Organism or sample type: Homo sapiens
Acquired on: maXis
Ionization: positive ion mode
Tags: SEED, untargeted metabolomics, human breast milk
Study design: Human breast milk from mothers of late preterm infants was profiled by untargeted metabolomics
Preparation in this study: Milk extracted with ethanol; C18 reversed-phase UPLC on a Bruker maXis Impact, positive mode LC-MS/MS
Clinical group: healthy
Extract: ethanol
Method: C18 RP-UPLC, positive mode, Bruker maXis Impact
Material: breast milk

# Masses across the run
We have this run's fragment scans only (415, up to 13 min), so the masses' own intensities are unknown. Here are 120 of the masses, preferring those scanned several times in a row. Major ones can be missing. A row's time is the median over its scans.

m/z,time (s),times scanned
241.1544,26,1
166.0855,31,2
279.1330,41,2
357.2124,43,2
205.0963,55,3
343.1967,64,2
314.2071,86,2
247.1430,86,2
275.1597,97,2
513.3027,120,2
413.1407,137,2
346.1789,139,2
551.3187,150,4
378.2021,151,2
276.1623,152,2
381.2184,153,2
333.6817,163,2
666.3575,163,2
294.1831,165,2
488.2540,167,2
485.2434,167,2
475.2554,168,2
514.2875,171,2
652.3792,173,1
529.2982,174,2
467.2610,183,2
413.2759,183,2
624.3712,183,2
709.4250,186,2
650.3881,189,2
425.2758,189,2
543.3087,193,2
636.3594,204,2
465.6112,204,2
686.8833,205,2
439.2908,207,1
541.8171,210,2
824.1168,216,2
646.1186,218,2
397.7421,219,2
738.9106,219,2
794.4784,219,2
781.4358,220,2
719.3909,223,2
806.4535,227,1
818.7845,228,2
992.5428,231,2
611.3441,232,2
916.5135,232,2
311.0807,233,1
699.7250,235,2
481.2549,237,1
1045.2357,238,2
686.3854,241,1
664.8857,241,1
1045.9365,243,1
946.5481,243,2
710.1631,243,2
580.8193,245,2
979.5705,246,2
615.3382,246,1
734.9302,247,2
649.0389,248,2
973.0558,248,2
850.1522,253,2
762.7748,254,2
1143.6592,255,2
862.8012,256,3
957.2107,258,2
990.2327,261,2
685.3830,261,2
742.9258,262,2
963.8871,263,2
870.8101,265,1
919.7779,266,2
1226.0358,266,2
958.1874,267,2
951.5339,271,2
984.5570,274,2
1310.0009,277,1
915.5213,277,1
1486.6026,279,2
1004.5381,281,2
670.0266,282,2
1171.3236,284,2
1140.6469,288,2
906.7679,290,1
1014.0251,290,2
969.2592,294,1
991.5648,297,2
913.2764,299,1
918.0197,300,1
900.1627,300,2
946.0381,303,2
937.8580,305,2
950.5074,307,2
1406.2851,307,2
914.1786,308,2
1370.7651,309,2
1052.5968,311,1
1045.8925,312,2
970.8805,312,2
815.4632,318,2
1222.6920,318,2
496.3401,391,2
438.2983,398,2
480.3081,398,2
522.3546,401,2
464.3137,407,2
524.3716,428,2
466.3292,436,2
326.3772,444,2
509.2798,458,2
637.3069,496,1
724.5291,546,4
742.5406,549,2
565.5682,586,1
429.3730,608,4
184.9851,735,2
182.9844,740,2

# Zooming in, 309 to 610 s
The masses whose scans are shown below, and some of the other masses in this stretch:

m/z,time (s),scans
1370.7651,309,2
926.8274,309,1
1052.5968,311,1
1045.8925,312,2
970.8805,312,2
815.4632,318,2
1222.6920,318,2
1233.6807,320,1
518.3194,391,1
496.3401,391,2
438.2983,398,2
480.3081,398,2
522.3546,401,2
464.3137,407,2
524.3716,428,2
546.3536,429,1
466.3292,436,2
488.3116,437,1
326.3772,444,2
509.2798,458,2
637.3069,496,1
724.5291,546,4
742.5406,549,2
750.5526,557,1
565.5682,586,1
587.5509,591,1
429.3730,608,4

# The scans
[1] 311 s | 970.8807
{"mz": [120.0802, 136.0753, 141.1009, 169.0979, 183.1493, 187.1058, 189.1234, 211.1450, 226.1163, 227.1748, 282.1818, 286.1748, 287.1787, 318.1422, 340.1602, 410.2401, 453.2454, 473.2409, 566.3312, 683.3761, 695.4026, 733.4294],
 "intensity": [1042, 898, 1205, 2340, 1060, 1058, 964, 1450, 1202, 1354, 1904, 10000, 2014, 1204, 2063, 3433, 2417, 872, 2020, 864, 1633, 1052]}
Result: Tentative composition C62H116NO6+.

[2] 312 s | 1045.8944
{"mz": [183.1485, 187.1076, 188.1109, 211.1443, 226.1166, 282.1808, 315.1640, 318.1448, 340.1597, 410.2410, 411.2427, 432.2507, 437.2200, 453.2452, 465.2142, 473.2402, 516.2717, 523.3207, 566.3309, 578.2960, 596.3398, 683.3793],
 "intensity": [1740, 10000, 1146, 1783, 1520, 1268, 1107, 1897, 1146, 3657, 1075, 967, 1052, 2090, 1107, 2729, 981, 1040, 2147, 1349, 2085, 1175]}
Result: Formula: undetermined. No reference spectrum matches.

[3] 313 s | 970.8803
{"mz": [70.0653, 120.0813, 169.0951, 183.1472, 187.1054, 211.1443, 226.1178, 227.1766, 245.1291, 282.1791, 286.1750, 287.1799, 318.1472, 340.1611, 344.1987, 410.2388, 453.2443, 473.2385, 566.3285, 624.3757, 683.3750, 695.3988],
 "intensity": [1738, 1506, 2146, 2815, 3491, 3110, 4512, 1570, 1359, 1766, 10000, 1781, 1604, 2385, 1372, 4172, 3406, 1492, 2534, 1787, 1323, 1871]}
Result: Tentative composition C62H116NO6+.

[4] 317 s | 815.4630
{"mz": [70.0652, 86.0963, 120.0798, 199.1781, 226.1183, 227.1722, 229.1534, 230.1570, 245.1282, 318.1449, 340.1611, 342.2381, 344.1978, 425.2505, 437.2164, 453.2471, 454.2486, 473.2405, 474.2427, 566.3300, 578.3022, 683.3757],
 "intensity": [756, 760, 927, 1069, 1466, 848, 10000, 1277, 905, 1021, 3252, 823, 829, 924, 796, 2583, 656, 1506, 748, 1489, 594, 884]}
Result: Low-mass fragments fit 120.0798 C8H10N+, 86.0963 C5H12N+, 70.0652 C4H8N+. Formula: undetermined. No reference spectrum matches.

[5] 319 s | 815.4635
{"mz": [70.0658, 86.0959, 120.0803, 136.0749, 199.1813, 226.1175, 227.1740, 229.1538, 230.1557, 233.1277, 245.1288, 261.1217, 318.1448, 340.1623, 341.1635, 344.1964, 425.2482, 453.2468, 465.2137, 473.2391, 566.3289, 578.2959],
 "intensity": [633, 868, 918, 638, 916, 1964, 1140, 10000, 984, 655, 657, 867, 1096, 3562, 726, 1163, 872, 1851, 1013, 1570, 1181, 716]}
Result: Low-mass fragments fit 120.0803 C8H10N+, 86.0959 C5H12N+, 70.0658 C4H8N+. Formula: undetermined. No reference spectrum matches.

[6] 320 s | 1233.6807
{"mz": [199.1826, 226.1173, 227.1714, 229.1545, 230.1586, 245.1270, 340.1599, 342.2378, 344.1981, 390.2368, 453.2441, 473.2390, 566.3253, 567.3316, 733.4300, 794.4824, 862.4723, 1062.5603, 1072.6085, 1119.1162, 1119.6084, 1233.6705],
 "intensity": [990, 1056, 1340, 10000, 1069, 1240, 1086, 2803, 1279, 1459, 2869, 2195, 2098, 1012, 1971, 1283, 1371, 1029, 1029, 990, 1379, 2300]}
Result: Formula: undetermined. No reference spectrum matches.

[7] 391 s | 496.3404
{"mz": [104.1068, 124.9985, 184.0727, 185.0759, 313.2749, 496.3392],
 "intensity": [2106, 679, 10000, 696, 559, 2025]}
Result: [M+H]+ of LPC 16:0, C24H50NO7P (rule-based lipid annotation). The spectrum gives chain length, not branching or attachment site.
Fragment ions:
- 104.1068: C5H14NO+
- 124.9985: C2H6O4P+
- 184.0727: C5H15NO4P+
- 496.3392: C24H51NO7P+ precursor

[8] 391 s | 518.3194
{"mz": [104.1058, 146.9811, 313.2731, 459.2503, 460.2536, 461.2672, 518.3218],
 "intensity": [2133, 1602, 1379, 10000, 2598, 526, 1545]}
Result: Comes out with scan 7, and the two masses fit one molecule, C24H50NO7P, as [M+H]+ there and [M+Na]+ here. That would make the ion C24H50NNaO7P+.

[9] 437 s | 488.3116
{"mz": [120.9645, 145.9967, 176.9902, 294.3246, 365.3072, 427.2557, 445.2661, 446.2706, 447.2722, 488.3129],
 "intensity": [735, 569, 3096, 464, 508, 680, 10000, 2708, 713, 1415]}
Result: Probably LPE O-18:1, C23H48NO6P, as [M+Na]+. Estimated probability 0.72.
Fragment ions:
- 145.9967: C2H6NNaO3P+
- 176.9902: C3H7NaO5P+
- 427.2557: C21H41NaO5P+
- 445.2661: C21H43NaO6P+
- 488.3129: C23H48NNaO6P+ precursor

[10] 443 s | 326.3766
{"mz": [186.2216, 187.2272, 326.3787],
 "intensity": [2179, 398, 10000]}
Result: Didecyl-dimethylammonium, CCCCCCCCCC[N+](C)(C)CCCCCCCCCC or a close isomer (C22H48N, [M]+). Estimated probability 0.96. Class: Organonitrogen compounds.
Fragment ions:
- 186.2216: C12H28N+
- 326.3787: C22H48N+ precursor

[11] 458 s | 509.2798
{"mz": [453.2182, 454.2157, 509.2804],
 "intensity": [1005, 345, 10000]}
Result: Tentative composition C29H43NaO4P+. This ion alone may not settle the call.

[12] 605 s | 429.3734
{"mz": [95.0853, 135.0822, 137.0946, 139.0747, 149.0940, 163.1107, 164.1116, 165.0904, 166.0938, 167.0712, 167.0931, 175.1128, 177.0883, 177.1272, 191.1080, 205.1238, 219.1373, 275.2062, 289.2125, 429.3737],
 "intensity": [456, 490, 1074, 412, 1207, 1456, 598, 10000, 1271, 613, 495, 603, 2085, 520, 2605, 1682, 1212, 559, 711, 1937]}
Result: Composition C29H49O2+; not identified further. Estimated probability 0.94. Class: Prenol lipids. A better scan would help confirm this.
Fragment ions:
- 95.0853: C7H11+
- 137.0946: C9H13O+
- 139.0747: C8H11O2+
- 163.1107: C11H15O+
- 165.0904: C10H13O2+
- 177.1272: C12H17O+
- 219.1373: C14H19O2+
- 289.2125: C19H29O2+
- 429.3737: C29H49O2+ precursor

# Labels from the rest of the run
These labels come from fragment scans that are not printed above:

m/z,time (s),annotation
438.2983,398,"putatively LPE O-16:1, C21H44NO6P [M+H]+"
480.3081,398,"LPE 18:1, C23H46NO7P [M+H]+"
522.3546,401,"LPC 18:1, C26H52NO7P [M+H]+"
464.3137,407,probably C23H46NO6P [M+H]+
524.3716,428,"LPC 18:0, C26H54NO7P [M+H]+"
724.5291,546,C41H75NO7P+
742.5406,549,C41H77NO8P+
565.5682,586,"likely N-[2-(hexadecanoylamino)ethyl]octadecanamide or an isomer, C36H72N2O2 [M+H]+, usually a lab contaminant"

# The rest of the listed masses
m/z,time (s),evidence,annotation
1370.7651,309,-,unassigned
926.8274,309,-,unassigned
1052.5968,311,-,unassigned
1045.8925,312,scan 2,unassigned
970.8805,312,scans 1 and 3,tentatively C62H116NO6+
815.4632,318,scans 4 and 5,unassigned
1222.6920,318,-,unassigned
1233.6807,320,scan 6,unassigned
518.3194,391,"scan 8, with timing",probably [M+Na]+ of the molecule that gives 496.3401 (LPC 16:0)
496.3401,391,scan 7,"LPC 16:0, C24H50NO7P [M+H]+"
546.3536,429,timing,probably [M+Na]+ of the molecule that gives 524.3716 (LPC 18:0)
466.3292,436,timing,probably [M+H]+ of the molecule that gives 488.3116 (likely LPE O-18:1)
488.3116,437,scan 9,"likely LPE O-18:1, C23H48NO6P [M+Na]+"
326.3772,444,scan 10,"Didecyl-dimethylammonium or an isomer, C22H48N [M]+, usually a lab contaminant"
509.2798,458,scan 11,tentatively C29H43NaO4P+
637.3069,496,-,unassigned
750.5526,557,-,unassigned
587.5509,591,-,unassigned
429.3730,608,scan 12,probably C29H49O2+

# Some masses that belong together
- At 391 s, 2 masses probably come from one molecule, LPC 16:0 (C24H50NO7P): 496.3401 [M+H]+ and 518.3194 [M+Na]+.
- At 428 s, 2 masses probably come from one molecule, LPC 18:0 (C26H54NO7P): 524.3716 [M+H]+ and 546.3536 [M+Na]+.
- At 437 s, 2 masses probably come from one molecule, likely LPE O-18:1 (C23H48NO6P): 488.3116 [M+Na]+ and 466.3292 [M+H]+.